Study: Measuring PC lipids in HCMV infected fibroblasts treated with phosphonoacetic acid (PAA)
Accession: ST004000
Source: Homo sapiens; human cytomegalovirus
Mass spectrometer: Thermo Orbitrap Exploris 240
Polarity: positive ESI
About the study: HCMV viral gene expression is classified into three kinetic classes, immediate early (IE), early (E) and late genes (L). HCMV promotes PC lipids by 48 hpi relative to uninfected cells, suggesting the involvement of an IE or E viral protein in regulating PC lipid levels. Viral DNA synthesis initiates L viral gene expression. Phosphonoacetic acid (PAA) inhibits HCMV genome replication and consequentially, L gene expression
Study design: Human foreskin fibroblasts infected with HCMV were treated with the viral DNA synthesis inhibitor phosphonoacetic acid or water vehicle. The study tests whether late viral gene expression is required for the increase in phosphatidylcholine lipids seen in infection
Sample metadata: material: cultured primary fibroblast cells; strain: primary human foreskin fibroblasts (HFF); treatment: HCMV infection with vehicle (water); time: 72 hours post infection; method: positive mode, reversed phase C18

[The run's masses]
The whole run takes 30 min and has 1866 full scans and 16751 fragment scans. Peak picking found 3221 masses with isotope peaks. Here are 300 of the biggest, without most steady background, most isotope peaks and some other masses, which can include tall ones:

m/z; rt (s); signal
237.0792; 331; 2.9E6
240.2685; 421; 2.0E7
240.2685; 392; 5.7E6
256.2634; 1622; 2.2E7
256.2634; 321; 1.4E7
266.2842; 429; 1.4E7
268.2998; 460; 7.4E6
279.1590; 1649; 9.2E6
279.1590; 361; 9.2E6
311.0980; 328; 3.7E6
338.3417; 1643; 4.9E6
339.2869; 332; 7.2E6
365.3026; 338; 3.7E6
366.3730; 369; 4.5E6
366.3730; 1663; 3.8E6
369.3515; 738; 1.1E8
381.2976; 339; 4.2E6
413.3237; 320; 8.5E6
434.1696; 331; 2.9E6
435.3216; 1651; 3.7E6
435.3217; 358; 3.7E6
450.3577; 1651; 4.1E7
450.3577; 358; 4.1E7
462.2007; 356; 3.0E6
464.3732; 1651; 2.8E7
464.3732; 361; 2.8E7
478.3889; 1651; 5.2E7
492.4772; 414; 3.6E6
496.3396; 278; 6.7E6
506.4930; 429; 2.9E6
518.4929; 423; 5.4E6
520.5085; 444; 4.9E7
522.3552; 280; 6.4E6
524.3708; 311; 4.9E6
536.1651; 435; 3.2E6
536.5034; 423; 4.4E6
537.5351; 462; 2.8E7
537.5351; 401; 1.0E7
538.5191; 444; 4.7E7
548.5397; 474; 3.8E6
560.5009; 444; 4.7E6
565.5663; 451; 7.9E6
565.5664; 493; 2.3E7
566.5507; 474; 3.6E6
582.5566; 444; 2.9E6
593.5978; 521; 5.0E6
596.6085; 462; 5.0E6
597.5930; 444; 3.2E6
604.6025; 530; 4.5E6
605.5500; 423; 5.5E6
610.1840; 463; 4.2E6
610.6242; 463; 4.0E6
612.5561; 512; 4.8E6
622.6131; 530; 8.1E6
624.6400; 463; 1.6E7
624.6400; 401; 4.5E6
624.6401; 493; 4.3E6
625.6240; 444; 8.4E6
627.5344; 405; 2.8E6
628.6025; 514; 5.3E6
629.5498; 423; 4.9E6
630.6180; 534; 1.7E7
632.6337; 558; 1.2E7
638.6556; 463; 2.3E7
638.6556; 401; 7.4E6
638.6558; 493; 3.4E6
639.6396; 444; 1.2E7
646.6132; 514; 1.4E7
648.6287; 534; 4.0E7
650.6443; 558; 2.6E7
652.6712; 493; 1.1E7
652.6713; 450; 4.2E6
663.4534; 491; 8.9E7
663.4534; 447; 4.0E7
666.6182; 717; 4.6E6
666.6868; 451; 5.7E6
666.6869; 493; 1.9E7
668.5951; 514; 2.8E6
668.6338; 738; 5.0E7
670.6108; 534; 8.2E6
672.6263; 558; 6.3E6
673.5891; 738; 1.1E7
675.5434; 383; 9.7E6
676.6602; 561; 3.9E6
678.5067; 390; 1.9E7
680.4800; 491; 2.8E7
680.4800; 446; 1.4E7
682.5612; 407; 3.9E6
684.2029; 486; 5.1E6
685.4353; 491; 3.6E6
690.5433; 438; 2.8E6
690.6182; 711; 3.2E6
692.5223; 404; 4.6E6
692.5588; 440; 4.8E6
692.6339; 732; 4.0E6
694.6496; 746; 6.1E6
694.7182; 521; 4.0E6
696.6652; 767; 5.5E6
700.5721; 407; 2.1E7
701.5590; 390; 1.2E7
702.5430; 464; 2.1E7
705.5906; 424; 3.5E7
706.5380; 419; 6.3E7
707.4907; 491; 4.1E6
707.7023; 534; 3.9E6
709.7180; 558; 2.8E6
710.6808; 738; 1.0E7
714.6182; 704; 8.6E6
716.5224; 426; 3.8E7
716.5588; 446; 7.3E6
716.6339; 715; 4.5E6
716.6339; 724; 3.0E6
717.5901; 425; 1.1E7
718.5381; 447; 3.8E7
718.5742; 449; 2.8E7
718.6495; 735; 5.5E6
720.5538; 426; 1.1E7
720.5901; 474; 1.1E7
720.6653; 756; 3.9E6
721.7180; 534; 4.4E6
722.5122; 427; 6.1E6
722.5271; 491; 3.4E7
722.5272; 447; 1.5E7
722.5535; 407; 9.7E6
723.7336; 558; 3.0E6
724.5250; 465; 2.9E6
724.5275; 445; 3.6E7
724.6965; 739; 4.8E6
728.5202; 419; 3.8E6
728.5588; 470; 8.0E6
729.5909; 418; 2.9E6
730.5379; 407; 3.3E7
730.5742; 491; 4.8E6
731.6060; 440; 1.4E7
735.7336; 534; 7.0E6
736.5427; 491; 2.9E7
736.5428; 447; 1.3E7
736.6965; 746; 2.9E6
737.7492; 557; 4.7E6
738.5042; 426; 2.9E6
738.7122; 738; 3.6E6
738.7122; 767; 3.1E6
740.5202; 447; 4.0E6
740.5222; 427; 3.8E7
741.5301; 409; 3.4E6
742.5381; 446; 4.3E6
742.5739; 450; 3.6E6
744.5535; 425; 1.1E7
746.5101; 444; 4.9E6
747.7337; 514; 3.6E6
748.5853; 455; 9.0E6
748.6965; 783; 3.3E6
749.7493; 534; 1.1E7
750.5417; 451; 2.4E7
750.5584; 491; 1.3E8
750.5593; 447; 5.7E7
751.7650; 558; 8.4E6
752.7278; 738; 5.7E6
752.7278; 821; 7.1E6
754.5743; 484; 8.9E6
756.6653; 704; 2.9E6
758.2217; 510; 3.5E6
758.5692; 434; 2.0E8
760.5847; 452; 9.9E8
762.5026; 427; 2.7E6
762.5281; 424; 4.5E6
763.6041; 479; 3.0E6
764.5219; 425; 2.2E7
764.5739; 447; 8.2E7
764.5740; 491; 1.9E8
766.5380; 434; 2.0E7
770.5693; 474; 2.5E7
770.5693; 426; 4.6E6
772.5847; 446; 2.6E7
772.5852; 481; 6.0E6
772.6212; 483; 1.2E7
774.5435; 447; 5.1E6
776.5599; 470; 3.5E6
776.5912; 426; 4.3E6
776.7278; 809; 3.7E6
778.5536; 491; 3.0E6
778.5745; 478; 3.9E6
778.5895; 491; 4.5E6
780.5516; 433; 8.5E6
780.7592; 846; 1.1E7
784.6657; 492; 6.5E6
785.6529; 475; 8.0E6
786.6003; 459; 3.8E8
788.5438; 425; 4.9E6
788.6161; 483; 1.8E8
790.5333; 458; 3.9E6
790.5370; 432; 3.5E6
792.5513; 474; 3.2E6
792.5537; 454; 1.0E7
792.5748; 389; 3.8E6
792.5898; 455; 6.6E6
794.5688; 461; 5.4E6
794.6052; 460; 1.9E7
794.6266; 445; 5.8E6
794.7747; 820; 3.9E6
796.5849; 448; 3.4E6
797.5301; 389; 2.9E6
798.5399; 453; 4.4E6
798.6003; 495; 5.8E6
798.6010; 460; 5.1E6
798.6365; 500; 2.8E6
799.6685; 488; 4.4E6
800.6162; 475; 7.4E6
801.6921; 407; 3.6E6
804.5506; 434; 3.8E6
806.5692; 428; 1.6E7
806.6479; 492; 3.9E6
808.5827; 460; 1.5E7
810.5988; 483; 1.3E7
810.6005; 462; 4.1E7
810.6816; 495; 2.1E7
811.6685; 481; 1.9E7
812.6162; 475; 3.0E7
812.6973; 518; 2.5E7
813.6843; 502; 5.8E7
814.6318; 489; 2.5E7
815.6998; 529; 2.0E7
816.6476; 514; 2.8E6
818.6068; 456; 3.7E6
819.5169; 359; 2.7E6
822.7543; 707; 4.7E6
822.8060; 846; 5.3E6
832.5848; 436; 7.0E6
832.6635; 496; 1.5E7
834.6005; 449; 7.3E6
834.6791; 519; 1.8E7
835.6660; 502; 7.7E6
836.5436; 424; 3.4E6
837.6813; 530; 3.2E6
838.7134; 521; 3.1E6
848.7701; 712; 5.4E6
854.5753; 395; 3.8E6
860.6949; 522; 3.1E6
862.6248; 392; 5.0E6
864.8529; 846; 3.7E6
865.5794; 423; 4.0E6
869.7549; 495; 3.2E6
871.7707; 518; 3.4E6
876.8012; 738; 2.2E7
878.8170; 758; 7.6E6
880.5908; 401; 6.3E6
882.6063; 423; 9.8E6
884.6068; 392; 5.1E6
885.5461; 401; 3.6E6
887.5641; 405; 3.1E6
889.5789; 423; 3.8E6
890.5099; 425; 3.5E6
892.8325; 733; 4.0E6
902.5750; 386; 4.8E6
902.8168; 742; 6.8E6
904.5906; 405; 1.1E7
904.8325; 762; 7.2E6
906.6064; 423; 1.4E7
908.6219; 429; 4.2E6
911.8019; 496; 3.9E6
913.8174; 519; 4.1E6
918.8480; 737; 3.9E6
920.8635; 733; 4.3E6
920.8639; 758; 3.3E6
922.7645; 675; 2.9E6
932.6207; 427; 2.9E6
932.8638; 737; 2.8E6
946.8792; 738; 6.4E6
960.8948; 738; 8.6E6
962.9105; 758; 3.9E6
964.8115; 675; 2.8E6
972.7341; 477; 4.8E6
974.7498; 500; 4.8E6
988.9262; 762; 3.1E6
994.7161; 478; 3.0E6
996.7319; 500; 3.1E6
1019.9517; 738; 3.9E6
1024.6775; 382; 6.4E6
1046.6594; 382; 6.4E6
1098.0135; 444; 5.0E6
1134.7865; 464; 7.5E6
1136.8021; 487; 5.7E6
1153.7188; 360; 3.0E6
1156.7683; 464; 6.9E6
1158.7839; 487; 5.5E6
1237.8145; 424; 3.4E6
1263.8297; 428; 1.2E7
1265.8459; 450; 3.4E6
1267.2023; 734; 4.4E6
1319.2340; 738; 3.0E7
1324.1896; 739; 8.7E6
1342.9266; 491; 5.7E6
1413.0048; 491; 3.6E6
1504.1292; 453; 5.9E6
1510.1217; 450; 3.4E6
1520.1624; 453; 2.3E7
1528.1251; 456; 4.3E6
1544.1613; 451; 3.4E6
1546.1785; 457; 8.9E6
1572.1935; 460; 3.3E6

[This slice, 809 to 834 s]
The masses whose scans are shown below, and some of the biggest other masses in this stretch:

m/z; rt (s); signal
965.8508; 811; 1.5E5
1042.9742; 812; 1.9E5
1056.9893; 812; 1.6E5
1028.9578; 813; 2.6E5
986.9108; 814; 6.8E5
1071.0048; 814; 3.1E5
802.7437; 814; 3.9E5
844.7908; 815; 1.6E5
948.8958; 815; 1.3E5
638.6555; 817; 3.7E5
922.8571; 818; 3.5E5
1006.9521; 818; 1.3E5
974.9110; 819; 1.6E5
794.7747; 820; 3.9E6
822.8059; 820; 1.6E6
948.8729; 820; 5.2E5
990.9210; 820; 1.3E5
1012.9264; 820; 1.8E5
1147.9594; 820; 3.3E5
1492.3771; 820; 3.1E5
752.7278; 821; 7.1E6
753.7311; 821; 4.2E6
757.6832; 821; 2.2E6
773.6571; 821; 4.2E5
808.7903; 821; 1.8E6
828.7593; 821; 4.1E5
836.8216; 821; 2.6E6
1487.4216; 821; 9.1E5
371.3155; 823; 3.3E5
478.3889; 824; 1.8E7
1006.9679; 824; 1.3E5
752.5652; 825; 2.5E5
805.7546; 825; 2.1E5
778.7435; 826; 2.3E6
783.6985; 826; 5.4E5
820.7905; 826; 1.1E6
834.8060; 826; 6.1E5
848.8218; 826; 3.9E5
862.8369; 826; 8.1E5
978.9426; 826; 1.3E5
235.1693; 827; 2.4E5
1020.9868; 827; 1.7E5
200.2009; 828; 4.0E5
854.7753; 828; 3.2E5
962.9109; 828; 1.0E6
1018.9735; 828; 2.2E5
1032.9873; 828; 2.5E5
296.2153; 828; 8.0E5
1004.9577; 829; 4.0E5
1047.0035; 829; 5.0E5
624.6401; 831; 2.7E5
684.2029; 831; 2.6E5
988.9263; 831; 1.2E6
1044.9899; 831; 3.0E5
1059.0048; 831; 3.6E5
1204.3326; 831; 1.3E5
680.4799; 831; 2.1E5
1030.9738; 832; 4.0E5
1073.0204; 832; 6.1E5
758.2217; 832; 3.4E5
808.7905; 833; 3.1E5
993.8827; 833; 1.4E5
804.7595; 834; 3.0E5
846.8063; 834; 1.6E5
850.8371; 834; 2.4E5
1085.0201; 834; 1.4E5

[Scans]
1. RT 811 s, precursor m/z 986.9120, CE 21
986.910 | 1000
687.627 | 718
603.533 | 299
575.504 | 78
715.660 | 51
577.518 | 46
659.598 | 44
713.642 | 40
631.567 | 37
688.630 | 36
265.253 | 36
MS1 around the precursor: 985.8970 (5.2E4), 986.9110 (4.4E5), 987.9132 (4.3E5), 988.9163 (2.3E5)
[M+NH4]+ of TG 60:3, C63H116O6 (rule-based lipid annotation).
Peaks:
986.910 precursor
715.660 C47H87O4+
713.642 C47H85O4+
687.627 C45H83O4+
659.598 C43H79O4+
631.567 C41H75O4+
603.533 C39H71O4+
577.518 C37H69O4+
575.504 C37H67O4+
265.253 C18H33O+

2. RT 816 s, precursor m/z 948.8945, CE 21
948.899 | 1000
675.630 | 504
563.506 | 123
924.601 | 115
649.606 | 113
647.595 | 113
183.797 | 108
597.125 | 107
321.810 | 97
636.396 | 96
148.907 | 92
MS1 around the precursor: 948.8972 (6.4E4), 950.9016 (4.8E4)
Ion formula probably C60H118NO6+.

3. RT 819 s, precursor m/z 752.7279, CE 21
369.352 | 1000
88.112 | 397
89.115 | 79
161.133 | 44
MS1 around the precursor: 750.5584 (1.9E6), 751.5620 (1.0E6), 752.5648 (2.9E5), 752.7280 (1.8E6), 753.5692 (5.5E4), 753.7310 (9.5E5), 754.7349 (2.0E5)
Composition C51H94NO2+; not identified further. (p = 1.00). Likely class: Steroids and steroid derivatives.
Peaks:
369.352 C27H45+
161.133 C12H17+

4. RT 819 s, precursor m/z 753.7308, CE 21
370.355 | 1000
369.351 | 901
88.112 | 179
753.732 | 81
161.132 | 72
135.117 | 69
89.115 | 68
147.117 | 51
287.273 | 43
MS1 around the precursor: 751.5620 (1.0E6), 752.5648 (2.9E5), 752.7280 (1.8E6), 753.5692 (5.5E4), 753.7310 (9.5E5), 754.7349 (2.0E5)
Composition C51H94NO2+; not identified further. (p = 0.95) Likely class: Steroids and steroid derivatives. What was isolated is the M+1 isotope of that ion.

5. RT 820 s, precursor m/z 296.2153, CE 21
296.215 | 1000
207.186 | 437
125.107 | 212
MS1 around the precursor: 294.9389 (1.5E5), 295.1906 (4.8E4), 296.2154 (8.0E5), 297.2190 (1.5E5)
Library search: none. Tentative formulas, best first: C16H30N3S+ 0.74. If right, neutral C16H29N3S, [M+H]+. If C16H30N3S+: fragments: 207.186 C13H23N2+, 125.107 C7H13N2+.

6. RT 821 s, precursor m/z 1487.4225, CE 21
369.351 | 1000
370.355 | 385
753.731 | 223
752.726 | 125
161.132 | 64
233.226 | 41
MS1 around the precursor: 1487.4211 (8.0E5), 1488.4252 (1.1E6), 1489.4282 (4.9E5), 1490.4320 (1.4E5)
Elutes with scan 3, and the two masses fit one molecule, C51H90O2, as [M+NH4]+ there and [2M+NH4]+ here. A weak lead: CE 24:1, C51H90O2, [2M+NH4]+. This ion alone may not settle the call. (p = 0.52).
Peaks:
369.351 C27H45+
233.226 C17H29+
161.132 C12H17+

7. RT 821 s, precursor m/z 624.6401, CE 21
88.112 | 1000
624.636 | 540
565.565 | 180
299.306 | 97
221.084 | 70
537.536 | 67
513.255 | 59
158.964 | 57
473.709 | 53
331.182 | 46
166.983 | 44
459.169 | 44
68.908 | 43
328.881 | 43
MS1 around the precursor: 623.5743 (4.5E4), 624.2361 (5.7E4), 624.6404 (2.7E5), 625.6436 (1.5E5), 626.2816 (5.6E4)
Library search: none. Tentative formulas, best first: C39H82N3O2+ 0.24. Neutral losses: C3H9N to 565.565.

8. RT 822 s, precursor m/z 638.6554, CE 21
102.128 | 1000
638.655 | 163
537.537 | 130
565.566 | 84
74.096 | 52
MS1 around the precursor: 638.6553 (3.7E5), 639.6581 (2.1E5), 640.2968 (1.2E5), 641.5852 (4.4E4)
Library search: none. Tentative formulas, best first: C40H84N3O2+ 0.55. If C40H84N3O2+: fragments: 565.566 C36H73N2O2+, 537.537 C34H69N2O2+, 102.128 C6H16N+, 74.096 C4H12N+.

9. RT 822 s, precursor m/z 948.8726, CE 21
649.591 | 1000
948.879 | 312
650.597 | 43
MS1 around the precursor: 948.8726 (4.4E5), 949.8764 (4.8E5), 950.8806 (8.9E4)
Ion formula probably C63H114NO4+. (p = 0.66).
Peaks:
948.879 precursor
649.591 C45H77O2+
Chance of each structure for C63H110O4 [M+NH4]+:
CCCCCCCCC=CCCCCCCCC(=O)OCC(C)CCCC(C)C1CCC2C3CC=C4CC(OC(=O)CCCCCCCC=CCCCCCCCC)CCC4(C)C3CCC12C (in silico), p=0.07
CCCCCCCCC=CCCCCCCCC(=O)OC1CCC2(C)C(=CCC3C2CCC2(C)C(C(C)CCC(OC(=O)CCCCCCCC=CCCCCCCCC)C(C)C)CCC32)C1 (in silico), p=0.03
something else, p=0.90

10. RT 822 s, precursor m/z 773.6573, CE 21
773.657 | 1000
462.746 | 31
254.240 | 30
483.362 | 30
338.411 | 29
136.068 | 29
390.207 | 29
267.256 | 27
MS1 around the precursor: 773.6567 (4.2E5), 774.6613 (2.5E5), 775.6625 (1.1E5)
Appears at about the same time as scan 3, and together they fit one molecule, C51H90O2, as [M+NH4]+ there and [M+K]+ here. So this ion is probably C51H90KO2+.

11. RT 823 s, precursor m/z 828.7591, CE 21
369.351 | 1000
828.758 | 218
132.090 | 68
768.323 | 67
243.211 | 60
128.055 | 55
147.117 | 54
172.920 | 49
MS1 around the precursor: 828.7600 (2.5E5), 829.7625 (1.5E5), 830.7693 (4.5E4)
A weak lead: CE 30:5, C57H94O2, [M+NH4]+. (p = 0.70).
Peaks:
828.758 precursor
369.351 C27H45+
243.211 C18H27+
147.117 C11H15+

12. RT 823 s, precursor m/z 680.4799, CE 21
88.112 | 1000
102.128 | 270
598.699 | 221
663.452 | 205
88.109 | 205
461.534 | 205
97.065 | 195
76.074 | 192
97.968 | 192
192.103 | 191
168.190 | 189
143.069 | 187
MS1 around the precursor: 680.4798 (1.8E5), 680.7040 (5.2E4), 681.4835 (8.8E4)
Composition C42H67NO4P+; not identified further. This ion alone may not settle the call. (p = 0.93).
Peaks:
663.452 C42H64O4P+ (loss of NH3)
97.065 C6H9O+

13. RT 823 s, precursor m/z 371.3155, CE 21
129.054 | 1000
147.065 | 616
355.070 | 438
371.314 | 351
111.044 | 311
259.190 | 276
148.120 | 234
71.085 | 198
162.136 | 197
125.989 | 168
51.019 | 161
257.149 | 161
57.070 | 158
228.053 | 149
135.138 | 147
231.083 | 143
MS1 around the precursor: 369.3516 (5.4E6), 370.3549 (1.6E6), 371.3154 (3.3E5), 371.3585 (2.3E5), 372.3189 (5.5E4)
[M+H]+ of C22H42O4, probably Di(2-ethylhexyl) adipate, CCCCC(CC)COC(=O)CCCCC(=O)OCC(CC)CCCC. (p = 0.70). Likely class: Fatty Acyls. A better scan would help confirm this.
Peaks:
371.314 precursor
259.190 C14H27O4+ (loss of C8H16)
147.065 C6H11O4+
129.054 C6H9O3+
111.044 C6H7O2+
71.085 C5H11+
57.070 C4H9+
Chance of each structure for C22H42O4 [M+H]+:
Di(2-ethylhexyl) adipate, CCCCC(CC)COC(=O)CCCCC(=O)OCC(CC)CCCC, p=0.70
Dioctyl adipate, CCCCCCCCOC(=O)CCCCC(=O)OCCCCCCCC, p=0.06
something else, p=0.24

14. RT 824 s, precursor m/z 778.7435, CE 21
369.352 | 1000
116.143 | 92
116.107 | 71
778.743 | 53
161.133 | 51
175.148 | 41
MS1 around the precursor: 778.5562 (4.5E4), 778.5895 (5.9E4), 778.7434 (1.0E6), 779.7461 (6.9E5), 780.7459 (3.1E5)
Composition C53H96NO2+; not identified further. (p = 0.99). Likely class: Steroids and steroid derivatives.
Peaks:
778.743 precursor
369.352 C27H45+
175.148 C13H19+
161.133 C12H17+

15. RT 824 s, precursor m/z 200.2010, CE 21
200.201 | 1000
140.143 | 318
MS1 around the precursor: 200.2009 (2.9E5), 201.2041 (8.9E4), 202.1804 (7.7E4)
C12H26NO+; most likely C12H25NO as [M+H]+. No structure assigned. (p = 0.76).
Peaks:
200.201 precursor
140.143 C9H18N+ (loss of C3H8O)

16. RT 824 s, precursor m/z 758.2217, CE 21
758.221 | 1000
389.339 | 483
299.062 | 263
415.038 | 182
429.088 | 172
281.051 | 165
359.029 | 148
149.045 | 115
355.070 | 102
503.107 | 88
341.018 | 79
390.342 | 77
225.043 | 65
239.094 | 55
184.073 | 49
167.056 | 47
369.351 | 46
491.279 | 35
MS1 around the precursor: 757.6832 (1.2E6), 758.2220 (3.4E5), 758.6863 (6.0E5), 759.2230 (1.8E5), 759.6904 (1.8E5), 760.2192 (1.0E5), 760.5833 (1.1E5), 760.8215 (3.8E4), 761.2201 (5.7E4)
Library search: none. No confident formula. The spectrum may be mixed.

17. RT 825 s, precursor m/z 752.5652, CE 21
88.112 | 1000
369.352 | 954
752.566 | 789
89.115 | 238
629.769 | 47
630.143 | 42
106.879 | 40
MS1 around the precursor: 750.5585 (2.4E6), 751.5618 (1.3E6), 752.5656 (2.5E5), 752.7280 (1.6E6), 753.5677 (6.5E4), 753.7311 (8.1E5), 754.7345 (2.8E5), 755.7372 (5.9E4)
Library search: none. Tentative formulas, best first: C43H78NO9+ 0.20; C41H79NNaO9+ 0.18. The spectrum may be mixed.

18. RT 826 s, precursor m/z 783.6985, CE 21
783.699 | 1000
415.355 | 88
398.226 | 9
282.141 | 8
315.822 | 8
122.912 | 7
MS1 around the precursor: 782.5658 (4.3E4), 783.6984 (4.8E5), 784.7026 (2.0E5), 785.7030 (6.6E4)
A weak lead: CE 26:2, C53H92O2, [M+Na]+. This ion alone may not settle the call. (p = 0.55).
Peaks:
783.699 precursor
415.355 C26H48NaO2+

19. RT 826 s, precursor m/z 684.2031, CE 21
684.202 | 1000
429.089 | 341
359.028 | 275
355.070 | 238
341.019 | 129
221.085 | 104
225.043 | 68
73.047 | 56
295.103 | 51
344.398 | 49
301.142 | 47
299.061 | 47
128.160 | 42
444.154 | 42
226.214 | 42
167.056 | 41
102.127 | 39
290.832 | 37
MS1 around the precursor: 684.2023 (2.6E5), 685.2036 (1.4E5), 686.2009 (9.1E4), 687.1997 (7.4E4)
Reads as siloxane background ion. (p = 0.95)

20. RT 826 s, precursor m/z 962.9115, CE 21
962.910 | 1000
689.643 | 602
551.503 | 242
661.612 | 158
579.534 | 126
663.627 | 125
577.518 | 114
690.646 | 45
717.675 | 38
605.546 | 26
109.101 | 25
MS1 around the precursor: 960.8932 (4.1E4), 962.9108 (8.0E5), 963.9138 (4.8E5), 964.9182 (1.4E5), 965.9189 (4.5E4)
Level 3: TG 58:1 | C61H116O6 | [M+NH4]+. Sum composition; the individual chains are not resolved.
Peaks:
962.910 precursor
717.675 C47H89O4+
689.643 C45H85O4+
663.627 C43H83O4+
661.612 C43H81O4+
579.534 C37H71O4+
577.518 C37H69O4+
551.503 C35H67O4+
109.101 C8H13+

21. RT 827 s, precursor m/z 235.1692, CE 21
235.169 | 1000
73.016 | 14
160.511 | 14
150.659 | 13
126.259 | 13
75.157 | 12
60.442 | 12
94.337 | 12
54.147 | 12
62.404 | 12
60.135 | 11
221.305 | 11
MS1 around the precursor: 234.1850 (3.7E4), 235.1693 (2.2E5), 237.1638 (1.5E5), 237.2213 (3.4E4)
Ion formula probably C15H23O2+. A better scan would help confirm this.

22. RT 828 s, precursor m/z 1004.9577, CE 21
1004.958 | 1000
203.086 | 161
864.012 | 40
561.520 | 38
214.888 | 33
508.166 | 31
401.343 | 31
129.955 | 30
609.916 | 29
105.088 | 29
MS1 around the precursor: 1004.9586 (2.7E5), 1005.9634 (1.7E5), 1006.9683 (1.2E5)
Ion formula probably C64H126NO6+. A better scan would help confirm this.

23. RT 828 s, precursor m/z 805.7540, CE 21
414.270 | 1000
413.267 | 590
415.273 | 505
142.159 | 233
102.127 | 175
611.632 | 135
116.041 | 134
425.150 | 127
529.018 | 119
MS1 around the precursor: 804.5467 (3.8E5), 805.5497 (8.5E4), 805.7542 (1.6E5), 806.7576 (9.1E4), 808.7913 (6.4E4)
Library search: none. No confident formula.

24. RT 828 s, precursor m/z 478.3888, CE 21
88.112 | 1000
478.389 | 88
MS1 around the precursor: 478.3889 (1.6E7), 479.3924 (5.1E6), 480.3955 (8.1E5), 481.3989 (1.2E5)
Ion formula probably C29H52NO4+. (p = 0.74).
Peaks:
478.389 precursor
88.112 C5H14N+

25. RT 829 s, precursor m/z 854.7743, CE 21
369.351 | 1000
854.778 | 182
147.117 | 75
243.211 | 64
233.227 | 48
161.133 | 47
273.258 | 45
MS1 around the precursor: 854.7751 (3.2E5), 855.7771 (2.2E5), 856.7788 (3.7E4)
A weak lead: CE 32:6, C59H96O2, [M+NH4]+. (p = 0.60).
Peaks:
854.778 precursor
369.351 C27H45+
273.258 C20H33+
243.211 C18H27+
233.227 C17H29+
161.133 C12H17+
147.117 C11H15+

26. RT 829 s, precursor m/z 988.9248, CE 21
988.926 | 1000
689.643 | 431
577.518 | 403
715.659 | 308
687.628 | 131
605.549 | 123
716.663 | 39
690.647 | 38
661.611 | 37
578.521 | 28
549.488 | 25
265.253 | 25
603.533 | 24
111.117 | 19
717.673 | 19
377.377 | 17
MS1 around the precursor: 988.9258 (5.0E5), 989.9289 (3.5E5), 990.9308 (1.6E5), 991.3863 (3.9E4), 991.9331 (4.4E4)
[M+NH4]+ of TG 60:2, C63H118O6 (rule-based lipid annotation). Only the total of carbons and double bonds is known.
Peaks:
988.926 precursor
717.673 C47H89O4+
715.659 C47H87O4+
689.643 C45H85O4+
687.628 C45H83O4+
661.611 C43H81O4+
605.549 C39H73O4+
603.533 C39H71O4+
577.518 C37H69O4+
549.488 C35H65O4+
377.377 C26H49O+
265.253 C18H33O+
111.117 C8H15+

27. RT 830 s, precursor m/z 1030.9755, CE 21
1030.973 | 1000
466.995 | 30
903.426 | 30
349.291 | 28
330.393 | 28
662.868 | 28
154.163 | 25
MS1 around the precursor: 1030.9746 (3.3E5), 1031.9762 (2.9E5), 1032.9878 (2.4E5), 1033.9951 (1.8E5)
Ion formula probably C66H128NO6+. A better scan would help confirm this.

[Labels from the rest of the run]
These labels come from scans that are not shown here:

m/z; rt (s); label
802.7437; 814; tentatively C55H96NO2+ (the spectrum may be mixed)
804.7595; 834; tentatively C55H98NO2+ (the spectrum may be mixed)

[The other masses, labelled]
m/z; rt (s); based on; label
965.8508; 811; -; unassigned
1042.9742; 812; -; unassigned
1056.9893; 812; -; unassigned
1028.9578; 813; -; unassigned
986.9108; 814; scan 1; TG 60:3, C63H116O6 [M+NH4]+
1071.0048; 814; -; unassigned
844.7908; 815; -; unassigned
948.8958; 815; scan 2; tentatively C60H118NO6+
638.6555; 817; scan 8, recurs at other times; unassigned (perhaps background, or a peak's tail)
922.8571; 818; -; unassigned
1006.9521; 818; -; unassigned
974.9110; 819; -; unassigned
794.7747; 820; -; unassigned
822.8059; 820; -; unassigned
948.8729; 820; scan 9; tentatively C63H114NO4+
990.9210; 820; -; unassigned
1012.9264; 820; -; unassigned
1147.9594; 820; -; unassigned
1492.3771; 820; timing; probably [2M+Na]+ of the molecule that gives 1487.4216 (tentatively CE 24:1)
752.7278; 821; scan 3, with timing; probably [M+NH4]+ of the molecule that gives 1487.4216 (tentatively CE 24:1)
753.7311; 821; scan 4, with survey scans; probably an isotope peak of 752.7278
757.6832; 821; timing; probably [M+Na]+ of the molecule that gives 773.6571 (C51H90O2)
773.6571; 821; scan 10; probably C51H90KO2+, which with 757.6832 fits [M+K]+ of C51H90O2
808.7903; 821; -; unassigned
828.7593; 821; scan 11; tentatively CE 30:5, C57H94O2 [M+NH4]+
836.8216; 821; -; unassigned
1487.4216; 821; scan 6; tentatively CE 24:1, C51H90O2 [2M+NH4]+
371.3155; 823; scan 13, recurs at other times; likely Di(2-ethylhexyl) adipate, C22H42O4 [M+H]+, usually a lab contaminant (perhaps background, or a peak's tail)
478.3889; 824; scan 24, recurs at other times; tentatively C29H52NO4+ (perhaps background, or a peak's tail)
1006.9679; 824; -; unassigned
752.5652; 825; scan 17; unassigned
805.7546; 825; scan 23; unassigned
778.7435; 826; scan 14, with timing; probably [M+NH4]+ of the molecule that gives 783.6985 (tentatively CE 26:2)
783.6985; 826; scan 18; tentatively CE 26:2, C53H92O2 [M+Na]+
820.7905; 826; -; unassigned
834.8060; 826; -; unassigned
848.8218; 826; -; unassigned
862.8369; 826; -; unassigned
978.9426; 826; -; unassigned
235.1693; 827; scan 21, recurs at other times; tentatively C15H23O2+ (perhaps background, or a peak's tail)
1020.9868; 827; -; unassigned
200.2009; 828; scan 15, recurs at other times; probably C12H25NO [M+H]+ (perhaps background, or a peak's tail)
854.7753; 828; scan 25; tentatively CE 32:6, C59H96O2 [M+NH4]+
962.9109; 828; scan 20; TG 58:1, C61H116O6 [M+NH4]+
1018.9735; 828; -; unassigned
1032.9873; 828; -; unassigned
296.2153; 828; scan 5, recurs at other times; unassigned (perhaps background, or a peak's tail)
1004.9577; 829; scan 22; tentatively C64H126NO6+
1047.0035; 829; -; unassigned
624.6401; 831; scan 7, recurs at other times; unassigned (perhaps background, or a peak's tail)
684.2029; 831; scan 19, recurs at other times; probably a siloxane background ion (perhaps background, or a peak's tail)
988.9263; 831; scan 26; TG 60:2, C63H118O6 [M+NH4]+
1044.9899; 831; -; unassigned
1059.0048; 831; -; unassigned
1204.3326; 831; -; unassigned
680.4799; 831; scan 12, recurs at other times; probably C42H67NO4P+ (perhaps background, or a peak's tail)
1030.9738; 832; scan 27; tentatively C66H128NO6+
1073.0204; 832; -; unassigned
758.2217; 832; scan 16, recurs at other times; unassigned (perhaps background, or a peak's tail)
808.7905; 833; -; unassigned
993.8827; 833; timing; probably [M+Na]+ of the molecule that gives 988.9263 (TG 60:2)
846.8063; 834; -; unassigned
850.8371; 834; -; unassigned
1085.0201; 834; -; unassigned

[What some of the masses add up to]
- At 821 s, 3 masses probably come from one molecule, tentatively CE 24:1 (C51H90O2): 1487.4216 [2M+NH4]+, 752.7278 [M+NH4]+ and 1492.3771 [2M+Na]+.
- At 821 s, 2 masses probably come from one molecule, C51H90O2: 773.6571 [M+K]+ and 757.6832 [M+Na]+.
- At 826 s, 2 masses probably come from one molecule, tentatively CE 26:2 (C53H92O2): 783.6985 [M+Na]+ and 778.7435 [M+NH4]+.
- At 831 s, 2 masses probably come from one molecule, TG 60:2 (C63H118O6): 988.9263 [M+NH4]+ and 993.8827 [M+Na]+.